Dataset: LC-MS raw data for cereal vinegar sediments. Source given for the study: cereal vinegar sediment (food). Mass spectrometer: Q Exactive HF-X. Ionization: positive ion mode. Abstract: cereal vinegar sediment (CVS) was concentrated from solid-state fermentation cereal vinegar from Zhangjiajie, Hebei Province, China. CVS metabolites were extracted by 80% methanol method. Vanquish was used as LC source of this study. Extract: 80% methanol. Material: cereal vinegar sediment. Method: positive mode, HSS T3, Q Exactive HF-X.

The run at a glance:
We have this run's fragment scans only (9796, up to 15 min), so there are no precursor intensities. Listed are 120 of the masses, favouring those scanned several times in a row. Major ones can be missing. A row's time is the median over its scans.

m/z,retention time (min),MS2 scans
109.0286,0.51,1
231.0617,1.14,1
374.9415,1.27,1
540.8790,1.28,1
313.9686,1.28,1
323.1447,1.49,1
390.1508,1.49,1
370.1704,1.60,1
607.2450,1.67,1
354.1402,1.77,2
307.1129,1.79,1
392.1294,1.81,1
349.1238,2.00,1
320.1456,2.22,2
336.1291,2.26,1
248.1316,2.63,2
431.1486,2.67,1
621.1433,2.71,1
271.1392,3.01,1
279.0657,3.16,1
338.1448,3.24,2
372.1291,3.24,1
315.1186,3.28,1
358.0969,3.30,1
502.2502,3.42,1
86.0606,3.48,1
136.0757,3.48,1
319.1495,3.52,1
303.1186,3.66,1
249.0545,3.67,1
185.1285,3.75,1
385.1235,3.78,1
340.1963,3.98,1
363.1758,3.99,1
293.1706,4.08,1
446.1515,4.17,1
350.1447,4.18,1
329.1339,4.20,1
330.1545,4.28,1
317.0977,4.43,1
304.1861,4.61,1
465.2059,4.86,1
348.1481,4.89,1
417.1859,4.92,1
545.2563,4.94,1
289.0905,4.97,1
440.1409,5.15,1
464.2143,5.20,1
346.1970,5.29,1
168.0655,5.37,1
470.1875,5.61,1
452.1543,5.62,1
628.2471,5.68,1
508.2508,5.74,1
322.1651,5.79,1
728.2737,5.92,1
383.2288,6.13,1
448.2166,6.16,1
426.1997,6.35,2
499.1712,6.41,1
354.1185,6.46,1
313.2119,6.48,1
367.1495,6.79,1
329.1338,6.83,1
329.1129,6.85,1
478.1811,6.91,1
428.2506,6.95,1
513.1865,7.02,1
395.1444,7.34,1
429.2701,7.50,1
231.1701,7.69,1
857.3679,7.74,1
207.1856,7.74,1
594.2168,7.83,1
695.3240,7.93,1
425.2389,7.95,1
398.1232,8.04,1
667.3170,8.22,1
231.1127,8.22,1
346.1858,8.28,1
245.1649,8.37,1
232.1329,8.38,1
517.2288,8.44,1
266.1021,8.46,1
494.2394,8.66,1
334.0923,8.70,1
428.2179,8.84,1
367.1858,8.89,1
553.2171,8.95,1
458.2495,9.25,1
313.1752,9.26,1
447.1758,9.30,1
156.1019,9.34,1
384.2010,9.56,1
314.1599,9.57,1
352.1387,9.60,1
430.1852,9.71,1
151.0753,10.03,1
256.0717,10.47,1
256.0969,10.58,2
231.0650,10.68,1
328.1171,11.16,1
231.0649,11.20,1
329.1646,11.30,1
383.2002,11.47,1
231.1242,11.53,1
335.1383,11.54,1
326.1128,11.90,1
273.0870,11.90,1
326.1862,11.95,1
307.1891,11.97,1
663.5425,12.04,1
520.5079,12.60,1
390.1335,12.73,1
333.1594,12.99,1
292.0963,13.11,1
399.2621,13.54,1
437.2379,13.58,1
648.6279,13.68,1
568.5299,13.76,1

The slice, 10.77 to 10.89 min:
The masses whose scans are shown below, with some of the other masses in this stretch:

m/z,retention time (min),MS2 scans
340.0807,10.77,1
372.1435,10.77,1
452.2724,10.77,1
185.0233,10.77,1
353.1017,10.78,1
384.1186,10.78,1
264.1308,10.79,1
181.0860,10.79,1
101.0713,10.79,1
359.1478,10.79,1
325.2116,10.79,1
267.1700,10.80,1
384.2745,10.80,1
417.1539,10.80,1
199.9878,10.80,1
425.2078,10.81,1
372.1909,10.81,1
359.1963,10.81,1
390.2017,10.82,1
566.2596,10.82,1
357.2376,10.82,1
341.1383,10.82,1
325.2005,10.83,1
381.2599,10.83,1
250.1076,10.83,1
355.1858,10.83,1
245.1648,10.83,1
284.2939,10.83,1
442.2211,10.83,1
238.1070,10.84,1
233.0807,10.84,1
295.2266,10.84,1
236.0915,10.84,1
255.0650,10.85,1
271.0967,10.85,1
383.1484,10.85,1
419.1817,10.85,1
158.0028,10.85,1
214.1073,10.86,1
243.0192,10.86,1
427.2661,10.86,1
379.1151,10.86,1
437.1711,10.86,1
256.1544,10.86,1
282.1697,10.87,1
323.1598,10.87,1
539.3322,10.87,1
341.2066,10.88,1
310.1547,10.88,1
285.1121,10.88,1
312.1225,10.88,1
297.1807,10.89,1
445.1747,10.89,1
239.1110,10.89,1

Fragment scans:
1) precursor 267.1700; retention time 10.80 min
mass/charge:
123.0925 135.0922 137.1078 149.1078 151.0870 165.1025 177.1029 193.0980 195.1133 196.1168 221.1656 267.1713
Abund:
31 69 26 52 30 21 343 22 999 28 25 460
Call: Likely formula C14H22N2O3 ([M+H]+, ion C14H23N2O3+).
Peak assignments:
- 135.0922: C8H11N2+ (loss of C6H12O3)
- 149.1078: C9H13N2+ (loss of C5H10O3)
- 177.1029: C10H13N2O+ (loss of C4H10O2)
- 195.1133: C10H15N2O2+ (loss of C4H8O)
- 267.1713: C14H23N2O3+ (precursor)

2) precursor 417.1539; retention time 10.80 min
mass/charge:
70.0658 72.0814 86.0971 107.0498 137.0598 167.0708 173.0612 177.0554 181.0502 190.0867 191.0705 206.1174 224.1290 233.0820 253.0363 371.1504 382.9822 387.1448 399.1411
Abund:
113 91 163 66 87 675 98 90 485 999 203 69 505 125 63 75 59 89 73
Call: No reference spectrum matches. No confident formula. By mass alone: 107.0498 C7H7O+, 86.0971 C5H12N+, 72.0814 C4H10N+, 70.0658 C4H8N+. Commonly read as 86.0971 (leucine or isoleucine immonium), though other structures fit.

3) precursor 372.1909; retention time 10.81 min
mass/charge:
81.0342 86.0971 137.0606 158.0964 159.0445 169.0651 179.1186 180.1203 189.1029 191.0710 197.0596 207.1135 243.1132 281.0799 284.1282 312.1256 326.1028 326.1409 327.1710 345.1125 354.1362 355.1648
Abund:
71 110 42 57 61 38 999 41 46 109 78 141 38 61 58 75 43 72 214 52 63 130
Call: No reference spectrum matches. Tentative formulas, best first: C20H26N3O4+ 0.86. The first would be C20H25N3O4 as [M+H]+. Under C20H26N3O4+: peaks explained: 327.1710 C19H23N2O3+, 326.1409 C19H20NO4+, 312.1256 C18H18NO4+, 207.1135 C11H15N2O2+, 191.0710 C11H11O3+, 189.1029 C11H13N2O+, 179.1186 C10H15N2O+, 159.0445 C10H7O2+, 158.0964 C11H12N+, 137.0606 C8H9O2+, 86.0971 C5H12N+, 81.0342 C5H5O+. Losses from the precursor: CH3NO to 327.1710.

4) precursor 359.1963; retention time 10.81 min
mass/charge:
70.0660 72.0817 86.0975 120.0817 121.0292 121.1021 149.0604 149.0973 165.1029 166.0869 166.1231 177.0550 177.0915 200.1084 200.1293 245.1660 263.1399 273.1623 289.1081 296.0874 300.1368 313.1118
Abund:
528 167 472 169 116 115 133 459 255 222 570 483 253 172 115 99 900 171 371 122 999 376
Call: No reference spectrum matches. Tentative formulas, best first: C20H27N2O4+ 0.44. By mass alone: 166.1231 C10H16NO+, 165.1029 C9H13N2O+, 149.0973 C10H13O+, 121.1021 C9H13+, 120.0817 C8H10N+, 72.0817 C4H10N+, 70.0660 C4H8N+. Commonly read as 120.0817 (phenylalanine immonium), 70.0660 (proline immonium), though other structures fit.

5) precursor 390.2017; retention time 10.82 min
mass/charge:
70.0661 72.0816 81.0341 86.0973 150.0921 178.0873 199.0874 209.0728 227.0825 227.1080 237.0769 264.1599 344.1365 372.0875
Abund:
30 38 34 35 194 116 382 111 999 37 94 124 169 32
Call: Tentative composition C20H28N3O5+.
Peak assignments:
- 150.0921: C9H12NO+
- 178.0873: C10H12NO2+
- 199.0874: C12H11N2O+ (loss of C8H17NO4)
- 209.0728: C13H9N2O+
- 227.0825: C13H11N2O2+ (loss of C7H17NO3)
- 237.0769: C12H13O5+ (loss of C8H15N3)
- 264.1599: C15H22NO3+ (loss of C5H6N2O2)

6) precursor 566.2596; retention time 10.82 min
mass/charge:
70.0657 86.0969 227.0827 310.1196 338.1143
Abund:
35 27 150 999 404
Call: Likely formula C29H35N5O7 ([M+H]+, ion C29H36N5O7+). Class: Carboxylic acids and derivatives.
Possible structures for C29H35N5O7 [M+H]+ (probability):
- Cc1nc(C(=O)NC(CCC(=O)O)C(=O)NC(CC(C)C)C(=O)N2CCCC2C(=O)O)cc2c1[nH]c1ccccc12 (in silico): 7%
- CCC(C)C(NC(=O)C(CCC(=O)O)NC(=O)c1cc2c([nH]c3ccccc32)c(C)n1)C(=O)N1CCCC1C(=O)O (in silico): 7%
- none of these: 86%
Peak assignments:
- 227.0827: C13H11N2O2+
- 310.1196: C17H16N3O3+
- 338.1143: C18H16N3O4+

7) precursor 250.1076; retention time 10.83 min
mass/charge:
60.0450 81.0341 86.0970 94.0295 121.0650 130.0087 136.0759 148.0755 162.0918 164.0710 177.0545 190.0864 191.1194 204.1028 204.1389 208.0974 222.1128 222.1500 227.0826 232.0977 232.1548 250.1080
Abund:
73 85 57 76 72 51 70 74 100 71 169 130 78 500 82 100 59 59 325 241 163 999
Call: Ion formula C13H16NO4+; adduct and structure open.
Peak assignments:
- 60.0450: C2H6NO+ (loss of C11H10O3)
- 81.0341: C5H5O+ (loss of C8H11NO3)
- 86.0970: C5H12N+ (loss of C8H4O4)
- 94.0295: C5H4NO+ (loss of C8H12O3)
- 121.0650: C8H9O+ (loss of C5H7NO3)
- 136.0759: C8H10NO+ (loss of C5H6O3)
- 148.0755: C9H10NO+ (loss of C4H6O3)
- 162.0918: C10H12NO+ (loss of C3H4O3)
- 164.0710: C9H10NO2+ (loss of C4H6O2)
- 177.0545: C10H9O3+ (loss of C3H7NO)
- 190.0864: C11H12NO2+ (loss of C2H4O2)
- 204.1028: C12H14NO2+ (loss of CH2O2)
- 208.0974: C11H14NO3+ (loss of C2H2O)
- 222.1128: C12H16NO3+ (loss of CO)
- 232.0977: C13H14NO3+ (loss of H2O)
- 250.1080: C13H16NO4+ (precursor)

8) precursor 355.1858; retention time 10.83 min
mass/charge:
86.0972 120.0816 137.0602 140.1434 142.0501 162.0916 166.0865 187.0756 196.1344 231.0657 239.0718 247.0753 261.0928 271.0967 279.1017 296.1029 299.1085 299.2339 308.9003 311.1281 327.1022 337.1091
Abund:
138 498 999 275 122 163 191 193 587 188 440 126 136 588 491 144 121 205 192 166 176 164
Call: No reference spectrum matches. Tentative formulas, best first: C17H27N2O6+ 0.13. By mass alone: 142.0501 C6H8NO3+, 140.1434 C9H18N+, 120.0816 C8H10N+, 86.0972 C5H12N+. Commonly read as 120.0816 (phenylalanine immonium), though other structures fit.

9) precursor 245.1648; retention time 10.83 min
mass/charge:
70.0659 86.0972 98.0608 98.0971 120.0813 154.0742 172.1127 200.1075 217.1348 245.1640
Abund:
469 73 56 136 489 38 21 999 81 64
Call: Tentative composition C15H21N2O+.
Peak assignments:
- 70.0659: C4H8N+ (loss of C11H13NO)
- 86.0972: C5H12N+ (loss of C10H9NO)
- 98.0608: C5H8NO+ (loss of C10H13N)
- 98.0971: C6H12N+ (loss of C9H9NO)
- 120.0813: C8H10N+ (loss of C7H11NO)
- 200.1075: C13H14NO+ (loss of C2H7N)
- 217.1348: C13H17N2O+ (loss of C2H4)
- 245.1640: C15H21N2O+ (precursor)

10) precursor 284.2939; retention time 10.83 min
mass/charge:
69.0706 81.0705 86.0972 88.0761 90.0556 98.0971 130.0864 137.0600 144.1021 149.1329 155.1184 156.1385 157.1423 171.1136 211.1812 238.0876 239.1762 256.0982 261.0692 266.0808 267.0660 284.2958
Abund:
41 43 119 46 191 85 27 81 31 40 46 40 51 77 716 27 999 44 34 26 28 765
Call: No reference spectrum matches. No confident formula. By mass alone: 98.0971 C6H12N+, 86.0972 C5H12N+.

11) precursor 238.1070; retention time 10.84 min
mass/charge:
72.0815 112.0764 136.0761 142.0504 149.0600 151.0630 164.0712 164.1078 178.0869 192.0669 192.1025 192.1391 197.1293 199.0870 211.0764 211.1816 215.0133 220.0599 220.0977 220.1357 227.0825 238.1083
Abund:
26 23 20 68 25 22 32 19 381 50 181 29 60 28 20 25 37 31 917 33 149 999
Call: Likely formula C12H15NO4 ([M+H]+, ion C12H16NO4+).
Peak assignments:
- 142.0504: C6H8NO3+ (loss of C6H8O)
- 178.0869: C10H12NO2+ (loss of C2H4O2)
- 192.0669: C10H10NO3+ (loss of C2H6O)
- 192.1025: C11H14NO2+ (loss of CH2O2)
- 220.0977: C12H14NO3+ (loss of H2O)
- 238.1083: C12H16NO4+ (precursor)

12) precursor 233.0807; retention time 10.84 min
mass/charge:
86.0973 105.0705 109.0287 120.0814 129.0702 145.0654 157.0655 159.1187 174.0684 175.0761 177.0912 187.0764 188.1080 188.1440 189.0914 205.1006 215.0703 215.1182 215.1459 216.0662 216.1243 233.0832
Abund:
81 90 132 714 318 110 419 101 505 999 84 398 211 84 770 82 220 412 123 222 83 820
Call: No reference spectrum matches. No confident formula. Losses from the precursor: H2O to 215.0703, CO2 to 189.0914, CH2O2 to 187.0764. By mass alone: 129.0702 C10H9+, 109.0287 C6H5O2+, 105.0705 C8H9+, 86.0973 C5H12N+.

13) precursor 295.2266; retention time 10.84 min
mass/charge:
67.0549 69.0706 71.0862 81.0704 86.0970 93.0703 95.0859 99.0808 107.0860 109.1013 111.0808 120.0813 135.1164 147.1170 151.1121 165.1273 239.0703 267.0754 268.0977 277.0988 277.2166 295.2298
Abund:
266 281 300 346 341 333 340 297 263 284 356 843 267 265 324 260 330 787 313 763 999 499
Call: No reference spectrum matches. No confident formula. Losses from the precursor: H2O to 277.2166. By mass alone: 151.1121 C10H15O+, 147.1170 C11H15+, 111.0808 C7H11O+, 109.1013 C8H13+, 107.0860 C8H11+, 99.0808 C6H11O+, 95.0859 C7H11+, 93.0703 C7H9+, 86.0970 C5H12N+, 81.0704 C6H9+, 71.0862 C5H11+, 69.0706 C5H9+, 67.0549 C5H7+. Commonly read as 86.0970 (leucine or isoleucine immonium), though other structures fit.

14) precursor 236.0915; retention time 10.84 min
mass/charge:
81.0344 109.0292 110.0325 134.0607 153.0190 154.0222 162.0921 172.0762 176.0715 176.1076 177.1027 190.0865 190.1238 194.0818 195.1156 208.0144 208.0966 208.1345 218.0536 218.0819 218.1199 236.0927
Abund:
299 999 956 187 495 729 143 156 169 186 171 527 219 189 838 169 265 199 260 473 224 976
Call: Tentative composition C12H14NO4+.

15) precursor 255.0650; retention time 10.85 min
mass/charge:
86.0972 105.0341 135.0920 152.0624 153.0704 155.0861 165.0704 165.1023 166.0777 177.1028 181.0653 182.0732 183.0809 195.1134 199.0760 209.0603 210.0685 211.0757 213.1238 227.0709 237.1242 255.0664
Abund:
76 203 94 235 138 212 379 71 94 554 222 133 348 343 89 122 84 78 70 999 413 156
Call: Likely formula C15H10O4 ([M+H]+, ion C15H11O4+).
Peak assignments:
- 105.0341: C7H5O+ (loss of C8H6O3)
- 152.0624: C12H8+•
- 153.0704: C12H9+ (loss of C3H2O4)
- 155.0861: C12H11+ (loss of C3O4)
- 165.0704: C13H9+ (loss of C2H2O4)
- 181.0653: C13H9O+ (loss of C2H2O3)
- 182.0732: C13H10O+•
- 183.0809: C13H11O+ (loss of C2O3)
- 199.0760: C13H11O2+ (loss of C2O2)
- 209.0603: C14H9O2+ (loss of CH2O2)
- 211.0757: C14H11O2+ (loss of CO2)
- 227.0709: C14H11O3+ (loss of CO)
- 255.0664: C15H11O4+ (precursor)

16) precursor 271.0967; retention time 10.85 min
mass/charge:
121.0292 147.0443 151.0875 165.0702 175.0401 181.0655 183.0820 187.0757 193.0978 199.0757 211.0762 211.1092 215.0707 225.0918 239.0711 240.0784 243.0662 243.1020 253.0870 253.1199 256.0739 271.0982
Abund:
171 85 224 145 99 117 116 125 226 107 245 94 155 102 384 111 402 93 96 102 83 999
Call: Precursor ion composition C16H15O4+; no structure assigned.
Peak assignments:
- 121.0292: C7H5O2+ (loss of C9H10O2)
- 147.0443: C9H7O2+ (loss of C7H8O2)
- 165.0702: C13H9+ (loss of C3H6O4)
- 175.0401: C10H7O3+ (loss of C6H8O)
- 181.0655: C13H9O+ (loss of C3H6O3)
- 183.0820: C13H11O+ (loss of C3H4O3)
- 187.0757: C12H11O2+ (loss of C4H4O2)
- 199.0757: C13H11O2+ (loss of C3H4O2)
- 211.0762: C14H11O2+ (loss of C2H4O2)
- 215.0707: C13H11O3+ (loss of C3H4O)
- 225.0918: C15H13O2+ (loss of CH2O2)
- 239.0711: C15H11O3+ (loss of CH4O)
- 240.0784: C15H12O3+•
- 243.0662: C14H11O4+ (loss of C2H4)
- 243.1020: C15H15O3+ (loss of CO)
- 253.0870: C16H13O3+ (loss of H2O)
- 256.0739: C15H12O4+•
- 271.0982: C16H15O4+ (precursor)

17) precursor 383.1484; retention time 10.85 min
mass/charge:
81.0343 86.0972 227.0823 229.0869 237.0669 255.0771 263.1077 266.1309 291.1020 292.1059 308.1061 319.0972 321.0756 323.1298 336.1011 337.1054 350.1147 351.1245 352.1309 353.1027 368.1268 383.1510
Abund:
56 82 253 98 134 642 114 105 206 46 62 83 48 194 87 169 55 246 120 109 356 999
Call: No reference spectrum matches. No confident formula. Losses from the precursor: CH4O to 351.1245, C2H4O2 to 323.1298. By mass alone: 86.0972 C5H12N+, 81.0343 C5H5O+.

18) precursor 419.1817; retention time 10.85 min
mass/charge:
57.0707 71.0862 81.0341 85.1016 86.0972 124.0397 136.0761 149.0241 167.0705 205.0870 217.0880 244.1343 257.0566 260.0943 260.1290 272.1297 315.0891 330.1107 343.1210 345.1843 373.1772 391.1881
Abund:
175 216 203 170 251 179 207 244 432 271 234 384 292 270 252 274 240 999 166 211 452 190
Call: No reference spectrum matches. No confident formula. Losses from the precursor: CO to 391.1881, CH2O2 to 373.1772. By mass alone: 136.0761 C8H10NO+, 124.0397 C6H6NO2+, 86.0972 C5H12N+, 85.1016 C6H13+, 81.0341 C5H5O+, 71.0862 C5H11+, 57.0707 C4H9+. Commonly read as 136.0761 (tyrosine immonium), 86.0972 (leucine or isoleucine immonium), though other structures fit.

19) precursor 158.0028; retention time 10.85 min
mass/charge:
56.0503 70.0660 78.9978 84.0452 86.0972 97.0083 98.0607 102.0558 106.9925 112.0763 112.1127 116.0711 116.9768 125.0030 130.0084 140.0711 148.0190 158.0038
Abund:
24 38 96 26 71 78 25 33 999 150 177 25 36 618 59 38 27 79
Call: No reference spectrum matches. No confident formula.

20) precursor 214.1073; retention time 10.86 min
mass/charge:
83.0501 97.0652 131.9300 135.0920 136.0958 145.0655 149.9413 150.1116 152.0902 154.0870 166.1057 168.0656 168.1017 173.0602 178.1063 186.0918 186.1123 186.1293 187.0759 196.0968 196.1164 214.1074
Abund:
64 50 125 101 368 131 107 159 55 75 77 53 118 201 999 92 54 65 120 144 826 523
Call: Tentative composition C10H16NO4+.

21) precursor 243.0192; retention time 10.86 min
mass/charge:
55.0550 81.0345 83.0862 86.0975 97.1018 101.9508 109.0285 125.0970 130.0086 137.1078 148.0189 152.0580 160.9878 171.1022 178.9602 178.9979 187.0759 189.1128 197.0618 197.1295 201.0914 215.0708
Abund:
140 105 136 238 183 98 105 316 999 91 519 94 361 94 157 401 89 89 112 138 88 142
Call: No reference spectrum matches. No confident formula. By mass alone: 81.0345 C5H5O+, 55.0550 C4H7+.

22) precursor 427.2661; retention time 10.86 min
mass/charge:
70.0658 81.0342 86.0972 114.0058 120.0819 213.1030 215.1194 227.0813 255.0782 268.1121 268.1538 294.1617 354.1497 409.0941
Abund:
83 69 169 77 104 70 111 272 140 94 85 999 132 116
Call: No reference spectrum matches. No confident formula. By mass alone: 120.0819 C8H10N+, 86.0972 C5H12N+, 81.0342 C5H5O+, 70.0658 C4H8N+. Commonly read as 86.0972 (leucine or isoleucine immonium), though other structures fit.

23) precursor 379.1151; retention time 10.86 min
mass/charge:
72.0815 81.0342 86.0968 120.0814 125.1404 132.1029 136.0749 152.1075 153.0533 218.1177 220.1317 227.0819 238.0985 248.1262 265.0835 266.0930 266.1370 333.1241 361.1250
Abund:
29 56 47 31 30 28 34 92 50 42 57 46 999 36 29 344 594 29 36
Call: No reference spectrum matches. No confident formula. Losses from the precursor: C2H8NO4P to 238.0985. By mass alone: 152.1075 C9H14NO+, 81.0342 C5H5O+.

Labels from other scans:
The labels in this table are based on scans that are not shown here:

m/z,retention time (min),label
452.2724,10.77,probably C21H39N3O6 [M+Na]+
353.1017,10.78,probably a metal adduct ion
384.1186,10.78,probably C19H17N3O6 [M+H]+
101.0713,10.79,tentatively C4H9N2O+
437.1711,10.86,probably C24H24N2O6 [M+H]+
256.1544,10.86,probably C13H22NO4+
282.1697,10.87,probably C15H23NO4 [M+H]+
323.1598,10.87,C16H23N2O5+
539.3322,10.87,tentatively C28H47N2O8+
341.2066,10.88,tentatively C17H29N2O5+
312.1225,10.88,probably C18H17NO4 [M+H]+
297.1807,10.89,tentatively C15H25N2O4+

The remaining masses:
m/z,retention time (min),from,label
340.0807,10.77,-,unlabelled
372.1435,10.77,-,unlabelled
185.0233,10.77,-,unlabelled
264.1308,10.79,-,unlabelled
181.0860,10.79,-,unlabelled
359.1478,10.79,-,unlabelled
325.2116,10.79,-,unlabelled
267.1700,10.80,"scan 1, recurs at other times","probably C14H22N2O3 [M+H]+ (perhaps background, or a peak's tail)"
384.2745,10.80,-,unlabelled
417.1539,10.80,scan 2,unlabelled
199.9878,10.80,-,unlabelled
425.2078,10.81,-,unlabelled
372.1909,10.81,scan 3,unlabelled
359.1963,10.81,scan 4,unlabelled
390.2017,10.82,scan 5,tentatively C20H28N3O5+
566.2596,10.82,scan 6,probably C29H35N5O7 [M+H]+
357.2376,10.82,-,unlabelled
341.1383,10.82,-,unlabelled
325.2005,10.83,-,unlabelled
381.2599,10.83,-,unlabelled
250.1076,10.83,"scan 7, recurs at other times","C13H16NO4+ (perhaps background, or a peak's tail)"
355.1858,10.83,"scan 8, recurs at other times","unlabelled (perhaps background, or a peak's tail)"
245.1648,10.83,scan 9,tentatively C15H21N2O+
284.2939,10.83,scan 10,unlabelled
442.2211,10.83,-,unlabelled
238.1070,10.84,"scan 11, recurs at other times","probably C12H15NO4 [M+H]+ (perhaps background, or a peak's tail)"
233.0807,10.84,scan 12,unlabelled
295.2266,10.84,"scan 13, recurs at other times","unlabelled (perhaps background, or a peak's tail)"
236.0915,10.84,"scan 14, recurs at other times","tentatively C12H14NO4+ (perhaps background, or a peak's tail)"
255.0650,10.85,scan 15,probably C15H10O4 [M+H]+
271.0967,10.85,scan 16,C16H15O4+
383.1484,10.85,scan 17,unlabelled
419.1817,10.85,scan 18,unlabelled
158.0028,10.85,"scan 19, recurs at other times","unlabelled (perhaps background, or a peak's tail)"
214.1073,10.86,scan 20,tentatively C10H16NO4+
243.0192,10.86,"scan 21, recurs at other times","unlabelled (perhaps background, or a peak's tail)"
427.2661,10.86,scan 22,unlabelled
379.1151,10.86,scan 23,unlabelled
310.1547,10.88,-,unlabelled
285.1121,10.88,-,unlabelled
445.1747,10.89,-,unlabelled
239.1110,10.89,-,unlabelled